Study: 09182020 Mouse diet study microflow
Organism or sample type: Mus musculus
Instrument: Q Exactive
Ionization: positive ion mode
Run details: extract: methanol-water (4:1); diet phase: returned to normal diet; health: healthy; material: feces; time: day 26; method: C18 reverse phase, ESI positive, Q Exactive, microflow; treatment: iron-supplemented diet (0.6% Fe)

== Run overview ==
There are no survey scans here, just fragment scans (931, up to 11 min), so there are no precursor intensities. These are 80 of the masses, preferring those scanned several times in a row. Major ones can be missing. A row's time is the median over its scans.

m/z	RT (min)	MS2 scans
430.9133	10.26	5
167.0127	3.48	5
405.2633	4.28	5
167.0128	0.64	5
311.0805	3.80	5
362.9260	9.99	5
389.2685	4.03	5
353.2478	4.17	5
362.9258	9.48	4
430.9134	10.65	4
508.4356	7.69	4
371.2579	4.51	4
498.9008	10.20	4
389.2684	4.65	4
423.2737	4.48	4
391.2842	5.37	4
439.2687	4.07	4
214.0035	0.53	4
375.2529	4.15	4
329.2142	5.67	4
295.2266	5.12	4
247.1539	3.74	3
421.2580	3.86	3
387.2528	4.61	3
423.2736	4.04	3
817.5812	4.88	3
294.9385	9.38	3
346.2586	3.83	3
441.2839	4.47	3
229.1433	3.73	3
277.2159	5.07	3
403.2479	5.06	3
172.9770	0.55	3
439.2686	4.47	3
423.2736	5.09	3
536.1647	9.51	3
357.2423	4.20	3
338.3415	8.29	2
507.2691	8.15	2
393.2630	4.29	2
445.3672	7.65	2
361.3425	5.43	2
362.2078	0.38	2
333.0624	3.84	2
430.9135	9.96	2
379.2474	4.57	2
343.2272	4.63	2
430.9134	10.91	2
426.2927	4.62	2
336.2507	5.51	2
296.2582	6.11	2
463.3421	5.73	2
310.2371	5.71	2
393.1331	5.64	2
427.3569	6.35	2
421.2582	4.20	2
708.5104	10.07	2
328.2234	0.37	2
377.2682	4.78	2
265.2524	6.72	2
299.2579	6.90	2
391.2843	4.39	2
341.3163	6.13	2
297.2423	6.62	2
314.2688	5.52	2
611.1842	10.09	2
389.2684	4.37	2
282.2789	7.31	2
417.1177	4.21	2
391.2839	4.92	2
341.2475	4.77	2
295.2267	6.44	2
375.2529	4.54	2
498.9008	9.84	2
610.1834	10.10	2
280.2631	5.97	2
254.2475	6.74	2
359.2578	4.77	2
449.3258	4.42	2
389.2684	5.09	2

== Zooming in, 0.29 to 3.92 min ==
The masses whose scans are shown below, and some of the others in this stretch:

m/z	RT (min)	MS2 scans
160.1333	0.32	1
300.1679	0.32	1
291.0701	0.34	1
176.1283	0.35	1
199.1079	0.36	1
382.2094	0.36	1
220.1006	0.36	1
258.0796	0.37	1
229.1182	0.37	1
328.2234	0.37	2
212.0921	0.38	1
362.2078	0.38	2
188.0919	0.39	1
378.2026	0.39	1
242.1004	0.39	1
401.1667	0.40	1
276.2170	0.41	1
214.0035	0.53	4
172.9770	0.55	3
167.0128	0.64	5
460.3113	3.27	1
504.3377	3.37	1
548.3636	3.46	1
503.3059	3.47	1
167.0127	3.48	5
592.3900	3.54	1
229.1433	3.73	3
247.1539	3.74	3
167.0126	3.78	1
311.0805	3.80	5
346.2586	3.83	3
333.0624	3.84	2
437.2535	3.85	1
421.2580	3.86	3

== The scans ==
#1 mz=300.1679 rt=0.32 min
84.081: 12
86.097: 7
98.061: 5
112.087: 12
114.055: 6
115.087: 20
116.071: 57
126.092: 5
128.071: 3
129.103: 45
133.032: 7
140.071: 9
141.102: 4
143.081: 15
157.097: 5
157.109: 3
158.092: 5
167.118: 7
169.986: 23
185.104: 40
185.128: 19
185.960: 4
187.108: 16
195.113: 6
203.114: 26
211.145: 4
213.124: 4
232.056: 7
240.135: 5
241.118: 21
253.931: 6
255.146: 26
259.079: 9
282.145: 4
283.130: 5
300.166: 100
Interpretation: Low-mass fragments fit 167.118 C9H15N2O+, 158.092 C6H12N3O2+, 157.109 C6H13N4O+, 157.097 C7H13N2O2+, 143.081 C6H11N2O2+, 141.102 C7H13N2O+, 140.071 C7H10NO2+, 129.103 C6H13N2O+, 128.071 C6H10NO2+, 126.092 C7H12NO+, 116.071 C5H10NO2+, 115.087 C5H11N2O+, 114.055 C5H8NO2+, 112.087 C5H10N3+, 98.061 C5H8NO+, 86.097 C5H12N+. No formula scored well. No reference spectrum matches.

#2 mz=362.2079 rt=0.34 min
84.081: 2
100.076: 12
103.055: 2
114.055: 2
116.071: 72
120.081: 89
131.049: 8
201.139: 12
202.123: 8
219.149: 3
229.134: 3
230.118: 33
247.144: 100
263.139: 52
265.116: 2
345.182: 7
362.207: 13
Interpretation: Likely formula C19H27N3O4 ([M+H]+, ion C19H28N3O4+). Confidence 0.98. Likely class: Carboxylic acids and derivatives.
Chance of each structure for C19H27N3O4 [M+H]+: NCCCCC(=O)NC(Cc1ccccc1)C(=O)N1CCCC1C(=O)O (in silico): 17%; Val-Phe-Pro, CC(C)C(N)C(=O)NC(Cc1ccccc1)C(=O)N1CCCC1C(=O)O: 4%; none of these: 79%
Peaks: 100.076 = C5H10NO+; 116.071 = C5H10NO2+; 120.081 = C8H10N+; 131.049 = C9H7O+; 201.139 = C13H17N2+ loss of C6H11NO4; 202.123 = C13H16NO+ loss of C6H12N2O3; 230.118 = C14H16NO2+ loss of C5H12N2O2; 247.144 = C14H19N2O2+ loss of C5H9NO2; 263.139 = C14H19N2O3+ loss of C5H9NO; 345.182 = C19H25N2O4+ loss of NH3; 362.207 = precursor

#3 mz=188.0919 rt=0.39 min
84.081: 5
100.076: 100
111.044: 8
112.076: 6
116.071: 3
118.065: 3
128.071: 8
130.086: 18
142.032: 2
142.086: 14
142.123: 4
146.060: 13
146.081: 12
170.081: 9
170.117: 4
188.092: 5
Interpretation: The ion is C8H14NO4+. Confidence 1.00.
Peaks: 84.081 = C5H10N+ loss of C3H4O4; 100.076 = C5H10NO+ loss of C3H4O3; 111.044 = C6H7O2+ loss of C2H7NO2; 112.076 = C6H10NO+ loss of C2H4O3; 128.071 = C6H10NO2+ loss of C2H4O2; 130.086 = C6H12NO2+ loss of C2H2O2; 142.086 = C7H12NO2+ loss of CH2O2; 146.081 = C6H12NO3+ loss of C2H2O; 170.081 = C8H12NO3+ loss of H2O; 188.092 = precursor

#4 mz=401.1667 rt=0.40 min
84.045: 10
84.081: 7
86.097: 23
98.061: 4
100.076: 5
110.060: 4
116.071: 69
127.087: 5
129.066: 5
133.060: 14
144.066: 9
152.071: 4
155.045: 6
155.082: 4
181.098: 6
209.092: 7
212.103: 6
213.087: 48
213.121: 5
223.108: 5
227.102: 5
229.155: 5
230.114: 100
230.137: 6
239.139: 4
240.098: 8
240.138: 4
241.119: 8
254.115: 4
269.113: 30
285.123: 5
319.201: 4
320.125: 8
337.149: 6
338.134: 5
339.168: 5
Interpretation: Best ion formula, uncertain: C16H25N4O8+. Confidence 0.55.
Peaks: 84.045 = C4H6NO+; 84.081 = C5H10N+; 86.097 = C5H12N+; 100.076 = C5H10NO+; 116.071 = C5H10NO2+; 127.087 = C6H11N2O+; 129.066 = C5H9N2O2+; 133.060 = C4H9N2O3+; 144.066 = C6H10NO3+; 152.071 = C8H10NO2+; 155.045 = C6H7N2O3+; 181.098 = C9H13N2O2+; 209.092 = C10H13N2O3+ loss of C6H12N2O5; 212.103 = C9H14N3O3+ loss of C7H11NO5; 213.087 = C9H13N2O4+ loss of C7H12N2O4; 213.121 = C5H17N4O5+ loss of C11H8O3; 223.108 = C11H15N2O3+ loss of C5H10N2O5; 227.102 = C10H15N2O4+ loss of C6H10N2O4; 229.155 = C11H21N2O3+ loss of C5H4N2O5; 230.114 = C9H16N3O4+ loss of C7H9NO4; 240.098 = C10H14N3O4+ loss of C6H11NO4; 241.119 = C11H17N2O4+ loss of C5H8N2O4; 269.113 = C12H17N2O5+ loss of C4H8N2O3; 320.125 = C15H18N3O5+; 339.168 = C15H23N4O5+ loss of CH2O3

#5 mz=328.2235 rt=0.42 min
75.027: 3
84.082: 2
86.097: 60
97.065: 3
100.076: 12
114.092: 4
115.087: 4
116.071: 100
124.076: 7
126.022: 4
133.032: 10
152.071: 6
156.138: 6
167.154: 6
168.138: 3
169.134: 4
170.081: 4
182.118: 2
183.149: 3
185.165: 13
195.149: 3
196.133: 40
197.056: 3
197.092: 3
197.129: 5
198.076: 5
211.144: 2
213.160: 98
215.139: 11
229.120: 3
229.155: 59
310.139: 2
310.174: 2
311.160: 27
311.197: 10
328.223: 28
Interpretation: Likely formula C16H29N3O4 ([M+H]+, ion C16H30N3O4+). Confidence 0.96. Likely class: Carboxylic acids and derivatives.
Chance of each structure for C16H29N3O4 [M+H]+: Val-Leu-Pro, CC(C)CC(NC(=O)C(N)C(C)C)C(=O)N1CCCC1C(=O)O: 15%; Val-Ile-Pro, CCC(C)C(NC(=O)C(N)C(C)C)C(=O)N1CCCC1C(=O)O: 10%; Ile-Val-Pro, CCC(C)C(N)C(=O)NC(C(=O)N1CCCC1C(=O)O)C(C)C: 5%; Leu-Val-Pro, CC(C)CC(N)C(=O)NC(C(=O)N1CCCC1C(=O)O)C(C)C: 5%; none of these: 65%
Peaks: 86.097 = C5H12N+; 100.076 = C5H10NO+; 114.092 = C6H12NO+; 116.071 = C5H10NO2+; 124.076 = C7H10NO+; 152.071 = C8H10NO2+ loss of C8H20N2O2; 156.138 = C9H18NO+ loss of C7H12N2O3; 167.154 = C10H19N2+ loss of C6H11NO4; 170.081 = C8H12NO3+ loss of C8H18N2O; 185.165 = C10H21N2O+ loss of C6H9NO3; 196.133 = C11H18NO2+ loss of C5H12N2O2; 197.129 = C10H17N2O2+ loss of C6H13NO2; 198.076 = C9H12NO4+ loss of C7H18N2; 213.160 = C11H21N2O2+ loss of C5H9NO2; 215.139 = C10H19N2O3+ loss of C6H11NO; 229.155 = C11H21N2O3+ loss of C5H9NO; 311.197 = C16H27N2O4+ loss of NH3; 328.223 = precursor

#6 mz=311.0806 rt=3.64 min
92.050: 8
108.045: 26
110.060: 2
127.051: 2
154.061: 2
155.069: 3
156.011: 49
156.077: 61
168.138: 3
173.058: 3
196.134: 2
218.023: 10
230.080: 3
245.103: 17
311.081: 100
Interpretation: C12H14N4O4S, seen as [M+H]+. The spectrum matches Sulfadimethoxine, COc1cc(NS(=O)(=O)c2ccc(N)cc2)nc(OC)n1 (MSI level 2).
Peaks: 92.050 = C6H6N+ (*c1ccc(N)cc1); 108.045 = C6H6NO+; 110.060 = C6H8NO+; 127.051 = C5H7N2O2+ loss of C7H8N2O2S; 154.061 = C6H8N3O2+ (*Nc1cc(OC)nc(OC)n1); 156.011 = C6H6NO2S+ (*S(=O)(=O)c1ccc(N)cc1); 156.077 = C6H10N3O2+ (*Nc1cc(OC)nc(OC)n1); 218.023 = C6H8N3O4S+ (*S(=O)(=O)Nc1cc(OC)nc(OC)n1); 245.103 = C12H13N4O2+ loss of H2O2S; 311.081 = precursor

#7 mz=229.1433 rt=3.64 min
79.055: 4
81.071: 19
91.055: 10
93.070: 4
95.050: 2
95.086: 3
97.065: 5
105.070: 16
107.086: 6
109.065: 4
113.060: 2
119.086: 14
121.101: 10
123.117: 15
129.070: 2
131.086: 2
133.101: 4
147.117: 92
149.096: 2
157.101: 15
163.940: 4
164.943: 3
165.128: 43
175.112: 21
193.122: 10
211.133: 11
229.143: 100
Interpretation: [M+H]+ of C12H20O4. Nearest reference: FA 12:2;O2; the fit is partial. (fatty acid).
Peaks: 79.055 = C6H7+ loss of C6H14O4; 81.071 = C6H9+ loss of C6H12O4; 91.055 = C7H7+; 93.070 = C7H9+ loss of C5H12O4; 95.050 = C6H7O+ loss of C6H14O3; 95.086 = C7H11+ loss of C5H10O4; 97.065 = C6H9O+ loss of C6H12O3; 105.070 = C8H9+; 107.086 = C8H11+ loss of C4H10O4; 109.065 = C7H9O+ loss of C5H12O3; 113.060 = C6H9O2+ loss of C6H12O2; 119.086 = C9H11+; 123.117 = C9H15+ loss of C3H6O4; 129.070 = C10H9+; 147.117 = C11H15+; 157.101 = C12H13+; 165.128 = C11H17O+ loss of CH2O2 + H2O; 175.112 = C12H15O+ loss of 3 H2O; 193.122 = C12H17O2+ loss of 2 H2O; 229.143 = precursor

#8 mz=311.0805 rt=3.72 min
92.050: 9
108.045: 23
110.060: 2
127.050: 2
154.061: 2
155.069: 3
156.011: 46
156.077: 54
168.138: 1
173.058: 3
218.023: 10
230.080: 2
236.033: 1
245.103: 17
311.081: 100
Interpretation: Level 2: Sulfadimethoxine | C12H14N4O4S | [M+H]+ | COc1cc(NS(=O)(=O)c2ccc(N)cc2)nc(OC)n1 A positional isomer or stereoisomer could give the same spectrum.
Peaks: 92.050 = C6H6N+ (*c1ccc(N)cc1); 108.045 = C6H6NO+; 110.060 = C6H8NO+; 127.050 = C5H7N2O2+ loss of C7H8N2O2S; 154.061 = C6H8N3O2+ (*Nc1cc(OC)nc(OC)n1); 156.011 = C6H6NO2S+ (*S(=O)(=O)c1ccc(N)cc1); 156.077 = C6H10N3O2+ (*Nc1cc(OC)nc(OC)n1); 218.023 = C6H8N3O4S+ (*S(=O)(=O)Nc1cc(OC)nc(OC)n1); 245.103 = C12H13N4O2+ loss of H2O2S; 311.081 = precursor

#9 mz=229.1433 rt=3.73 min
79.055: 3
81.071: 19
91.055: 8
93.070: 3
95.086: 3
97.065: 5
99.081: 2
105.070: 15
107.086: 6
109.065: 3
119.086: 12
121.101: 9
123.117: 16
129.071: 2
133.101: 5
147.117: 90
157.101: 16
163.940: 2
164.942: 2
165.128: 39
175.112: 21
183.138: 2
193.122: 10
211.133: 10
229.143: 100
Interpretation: Tentative: FA 12:2;O2 (C12H20O4, [M+H]+).
Peaks: 79.055 = C6H7+ loss of C6H14O4; 81.071 = C6H9+ loss of C6H12O4; 91.055 = C7H7+; 93.070 = C7H9+ loss of C5H12O4; 95.086 = C7H11+ loss of C5H10O4; 97.065 = C6H9O+ loss of C6H12O3; 99.081 = C6H11O+ loss of C6H10O3; 105.070 = C8H9+; 107.086 = C8H11+ loss of C4H10O4; 109.065 = C7H9O+ loss of C5H12O3; 119.086 = C9H11+; 123.117 = C9H15+ loss of C3H6O4; 129.071 = C10H9+; 147.117 = C11H15+; 157.101 = C12H13+; 165.128 = C11H17O+ loss of CH2O2 + H2O; 175.112 = C12H15O+ loss of 3 H2O; 183.138 = C11H19O2+ loss of CH2O2; 193.122 = C12H17O2+ loss of 2 H2O; 229.143 = precursor

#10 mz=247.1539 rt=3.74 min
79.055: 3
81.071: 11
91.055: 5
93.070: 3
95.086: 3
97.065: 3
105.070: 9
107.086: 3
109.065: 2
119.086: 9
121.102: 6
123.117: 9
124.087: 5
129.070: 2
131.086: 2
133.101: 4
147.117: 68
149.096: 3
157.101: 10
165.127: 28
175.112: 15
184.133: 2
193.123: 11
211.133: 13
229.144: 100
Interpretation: Likely formula C12H22O5 ([M+H]+, ion C12H23O5+). Confidence 1.00.
Chance of each structure for C12H22O5 [M+H]+: 3-hydroxydodecanedioic acid, O=C(O)CCCCCCCCC(O)CC(=O)O: 43%; 6-hydroxydodecanedioic acid, O=C(O)CCCCCC(O)CCCCC(=O)O: 8%; 5-hydroxydodecanedioic acid, O=C(O)CCCCCCC(O)CCCC(=O)O: 5%; none of these: 44%
Peaks: 81.071 = C6H9+ loss of C6H14O5; 91.055 = C7H7+; 105.070 = C8H9+; 119.086 = C9H11+; 123.117 = C9H15+ loss of C3H8O5; 147.117 = C11H15+; 157.101 = C12H13+; 165.127 = C11H17O+; 175.112 = C12H15O+; 193.123 = C12H17O2+ loss of 3 H2O; 211.133 = C12H19O3+ loss of 2 H2O; 229.144 = C12H21O4+ loss of H2O

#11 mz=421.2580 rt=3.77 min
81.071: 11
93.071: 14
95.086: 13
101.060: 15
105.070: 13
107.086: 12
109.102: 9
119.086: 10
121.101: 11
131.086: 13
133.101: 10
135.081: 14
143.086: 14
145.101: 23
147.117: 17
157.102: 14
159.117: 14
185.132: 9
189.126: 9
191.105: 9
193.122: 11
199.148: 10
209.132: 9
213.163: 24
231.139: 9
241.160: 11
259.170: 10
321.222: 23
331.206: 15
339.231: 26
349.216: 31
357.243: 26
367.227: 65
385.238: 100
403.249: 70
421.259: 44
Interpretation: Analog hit: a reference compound | CC(CCC(=O)O)C1CCC2C3C(=O)C(O)C4CC(O)CCC4(C)C3CCC12C | [M+H]+ | delta +13.9793 | +O -H2. Ion C24H37O6+, neutral C24H36O6. The scaffold is a hypothesis.
Peaks: 81.071 = C6H9+; 93.071 = C7H9+; 95.086 = C7H11+; 105.070 = C8H9+; 107.086 = C8H11+; 109.102 = C8H13+; 119.086 = C9H11+; 131.086 = C10H11+; 135.081 = C9H11O+; 143.086 = C11H11+; 145.101 = C11H13+; 147.117 = C11H15+; 157.102 = C12H13+; 159.117 = C12H15+; 193.122 = C12H17O2+; 199.148 = C15H19+; 321.222 = C23H29O+; 331.206 = C24H27O+; 349.216 = C24H29O2+; 357.243 = C23H33O3+ loss of CH2O2 + H2O; 367.227 = C24H31O3+ loss of 3 H2O; 385.238 = C24H33O4+ loss of 2 H2O; 403.249 = C24H35O5+ loss of H2O; 421.259 = precursor

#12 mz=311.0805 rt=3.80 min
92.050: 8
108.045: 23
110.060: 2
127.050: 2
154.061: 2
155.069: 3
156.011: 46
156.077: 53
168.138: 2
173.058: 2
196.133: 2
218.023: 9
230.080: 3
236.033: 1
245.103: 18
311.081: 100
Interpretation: Neutral formula C12H14N4O4S ([M+H]+); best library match Sulfadimethoxine, SMILES COc1cc(NS(=O)(=O)c2ccc(N)cc2)nc(OC)n1.
Peaks: 92.050 = C6H6N+ (*c1ccc(N)cc1); 108.045 = C6H6NO+; 110.060 = C6H8NO+; 127.050 = C5H7N2O2+ loss of C7H8N2O2S; 154.061 = C6H8N3O2+ (*Nc1cc(OC)nc(OC)n1); 156.011 = C6H6NO2S+ (*S(=O)(=O)c1ccc(N)cc1); 156.077 = C6H10N3O2+ (*Nc1cc(OC)nc(OC)n1); 218.023 = C6H8N3O4S+ (*S(=O)(=O)Nc1cc(OC)nc(OC)n1); 245.103 = C12H13N4O2+ loss of H2O2S; 311.081 = precursor

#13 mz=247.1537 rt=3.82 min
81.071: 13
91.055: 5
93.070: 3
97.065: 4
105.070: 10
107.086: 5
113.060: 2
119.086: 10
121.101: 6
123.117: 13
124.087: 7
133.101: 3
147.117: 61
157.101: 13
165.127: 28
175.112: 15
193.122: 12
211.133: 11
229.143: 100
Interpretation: Likely formula C12H22O5 ([M+H]+, ion C12H23O5+). Confidence 1.00.
Chance of each structure for C12H22O5 [M+H]+: 3-hydroxydodecanedioic acid, O=C(O)CCCCCCCCC(O)CC(=O)O: 43%; 6-hydroxydodecanedioic acid, O=C(O)CCCCCC(O)CCCCC(=O)O: 8%; 5-hydroxydodecanedioic acid, O=C(O)CCCCCCC(O)CCCC(=O)O: 5%; none of these: 44%
Peaks: 81.071 = C6H9+ loss of C6H14O5; 91.055 = C7H7+; 105.070 = C8H9+; 107.086 = C8H11+; 119.086 = C9H11+; 123.117 = C9H15+ loss of C3H8O5; 147.117 = C11H15+; 157.101 = C12H13+; 165.127 = C11H17O+; 175.112 = C12H15O+; 193.122 = C12H17O2+ loss of 3 H2O; 211.133 = C12H19O3+ loss of 2 H2O; 229.143 = C12H21O4+ loss of H2O

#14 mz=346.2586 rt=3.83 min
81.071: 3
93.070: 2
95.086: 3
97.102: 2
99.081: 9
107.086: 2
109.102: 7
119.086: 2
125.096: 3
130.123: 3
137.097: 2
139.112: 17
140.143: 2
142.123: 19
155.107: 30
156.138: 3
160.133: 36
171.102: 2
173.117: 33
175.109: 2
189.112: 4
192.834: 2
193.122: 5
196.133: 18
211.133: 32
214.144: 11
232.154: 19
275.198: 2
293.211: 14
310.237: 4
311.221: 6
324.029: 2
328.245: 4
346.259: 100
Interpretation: Likely formula C18H35NO5 ([M+H]+, ion C18H36NO5+). Confidence 0.89.
Peaks: 81.071 = C6H9+; 93.070 = C7H9+; 95.086 = C7H11+; 97.102 = C7H13+; 99.081 = C6H11O+; 107.086 = C8H11+; 109.102 = C8H13+; 119.086 = C9H11+; 125.096 = C8H13O+; 130.123 = C7H16NO+; 137.097 = C9H13O+; 139.112 = C9H15O+; 140.143 = C9H18N+; 142.123 = C8H16NO+; 155.107 = C9H15O2+ loss of C9H21NO3; 156.138 = C9H18NO+ loss of C9H18O4; 160.133 = C8H18NO2+ loss of C10H18O3; 171.102 = C9H15O3+ loss of C9H21NO2; 173.117 = C9H17O3+ loss of C9H19NO2; 189.112 = C9H17O4+ loss of C9H19NO; 214.144 = C11H20NO3+ loss of C7H16O2; 232.154 = C11H22NO4+ loss of C7H14O; 293.211 = C18H29O3+ loss of 2 H2O + NH3; 346.259 = precursor

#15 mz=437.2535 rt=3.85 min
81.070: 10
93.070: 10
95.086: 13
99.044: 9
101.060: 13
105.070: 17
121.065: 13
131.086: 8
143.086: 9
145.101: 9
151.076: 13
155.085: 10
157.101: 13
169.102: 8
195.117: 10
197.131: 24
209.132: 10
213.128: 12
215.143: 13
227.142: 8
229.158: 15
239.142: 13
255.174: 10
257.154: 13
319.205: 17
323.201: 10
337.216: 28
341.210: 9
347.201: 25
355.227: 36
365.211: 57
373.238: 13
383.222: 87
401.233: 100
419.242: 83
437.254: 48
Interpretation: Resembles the [M+H]+ spectrum of 3a-7,12-diketo-cholanic-acid (CC(CCC(=O)O)C1CCC2C3C(=O)CC4CC(O)CCC4(C)C3CC(=O)C12C, m/z 405.2636); the precursor differs by +O2. Ion C24H37O7+, neutral C24H36O7. The link is tentative.
Peaks: 93.070 = C7H9+; 95.086 = C7H11+; 105.070 = C8H9+; 131.086 = C10H11+; 143.086 = C11H11+; 145.101 = C11H13+; 151.076 = C9H11O2+; 155.085 = C12H11+; 157.101 = C12H13+; 169.102 = C13H13+; 195.117 = C15H15+; 209.132 = C16H17+; 213.128 = C15H17O+; 215.143 = C15H19O+; 229.158 = C16H21O+; 257.154 = C17H21O2+ loss of C7H16O5; 337.216 = C23H29O2+; 355.227 = C23H31O3+; 365.211 = C24H29O3+; 373.238 = C23H33O4+ loss of CH2O2 + H2O; 383.222 = C24H31O4+ loss of 3 H2O; 401.233 = C24H33O5+ loss of 2 H2O; 419.242 = C24H35O6+ loss of H2O; 437.254 = precursor

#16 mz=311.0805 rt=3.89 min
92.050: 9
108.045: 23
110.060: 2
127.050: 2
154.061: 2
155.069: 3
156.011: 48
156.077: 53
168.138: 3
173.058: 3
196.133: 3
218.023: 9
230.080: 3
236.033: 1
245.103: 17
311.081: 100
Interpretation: Putatively Sulfadimethoxine (C12H14N4O4S, [M+H]+): COc1cc(NS(=O)(=O)c2ccc(N)cc2)nc(OC)n1.
Peaks: 92.050 = C6H6N+ (*c1ccc(N)cc1); 108.045 = C6H6NO+; 110.060 = C6H8NO+; 127.050 = C5H7N2O2+ loss of C7H8N2O2S; 154.061 = C6H8N3O2+ (*Nc1cc(OC)nc(OC)n1); 156.011 = C6H6NO2S+ (*S(=O)(=O)c1ccc(N)cc1); 156.077 = C6H10N3O2+ (*Nc1cc(OC)nc(OC)n1); 218.023 = C6H8N3O4S+ (*S(=O)(=O)Nc1cc(OC)nc(OC)n1); 245.103 = C12H13N4O2+ loss of H2O2S; 311.081 = precursor

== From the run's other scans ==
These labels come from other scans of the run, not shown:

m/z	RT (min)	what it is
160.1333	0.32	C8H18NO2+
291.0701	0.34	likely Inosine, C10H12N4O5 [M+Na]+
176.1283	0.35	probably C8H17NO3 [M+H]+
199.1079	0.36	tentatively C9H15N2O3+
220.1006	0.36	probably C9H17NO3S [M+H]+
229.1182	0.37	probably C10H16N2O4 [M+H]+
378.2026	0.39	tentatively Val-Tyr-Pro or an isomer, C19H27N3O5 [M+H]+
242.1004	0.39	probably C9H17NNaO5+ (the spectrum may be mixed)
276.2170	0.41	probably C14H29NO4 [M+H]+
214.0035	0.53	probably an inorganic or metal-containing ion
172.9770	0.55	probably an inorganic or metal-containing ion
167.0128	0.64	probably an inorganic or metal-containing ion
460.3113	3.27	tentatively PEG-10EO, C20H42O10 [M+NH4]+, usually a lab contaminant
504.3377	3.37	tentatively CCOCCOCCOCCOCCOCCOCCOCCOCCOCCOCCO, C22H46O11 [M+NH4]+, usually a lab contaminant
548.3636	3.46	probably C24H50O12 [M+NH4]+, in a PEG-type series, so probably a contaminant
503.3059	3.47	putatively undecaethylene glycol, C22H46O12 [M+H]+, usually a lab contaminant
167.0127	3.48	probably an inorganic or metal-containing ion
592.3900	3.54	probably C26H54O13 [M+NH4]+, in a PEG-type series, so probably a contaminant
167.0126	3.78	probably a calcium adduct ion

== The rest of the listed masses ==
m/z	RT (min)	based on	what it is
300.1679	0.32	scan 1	no label
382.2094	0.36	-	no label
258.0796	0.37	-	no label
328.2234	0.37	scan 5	probably C16H29N3O4 [M+H]+
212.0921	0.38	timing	probably [M+H-NH3]+ of the molecule that gives 229.1182 (C10H16N2O4)
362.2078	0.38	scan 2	probably C19H27N3O4 [M+H]+
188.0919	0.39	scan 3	C8H14NO4+
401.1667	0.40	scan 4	tentatively C16H25N4O8+
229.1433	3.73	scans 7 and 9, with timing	tentatively FA 12:2;O2 or an isomer, C12H20O4 [M+H]+, though it may just be [M+H-H2O]+ of the molecule that gives 247.1539 (C12H22O5)
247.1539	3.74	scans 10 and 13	probably C12H22O5 [M+H]+
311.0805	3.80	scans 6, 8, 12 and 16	putatively Sulfadimethoxine, C12H14N4O4S [M+H]+, often an added standard
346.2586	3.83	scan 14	probably C18H35NO5 [M+H]+
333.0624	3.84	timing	probably [M+Na]+ of the molecule that gives 311.0805 (putatively Sulfadimethoxine), often an added standard
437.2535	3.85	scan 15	probably C24H36O7 [M+H]+
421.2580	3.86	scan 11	probably C24H36O6 [M+H]+

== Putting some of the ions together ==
- At 0.37 min, 2 masses probably come from one molecule, C10H16N2O4: 229.1182 [M+H]+ and 212.0921 [M+H-NH3]+.
- At 3.80 min, 2 masses probably come from one molecule, putatively Sulfadimethoxine (C12H14N4O4S), often an added standard: 311.0805 [M+H]+ and 333.0624 [M+Na]+.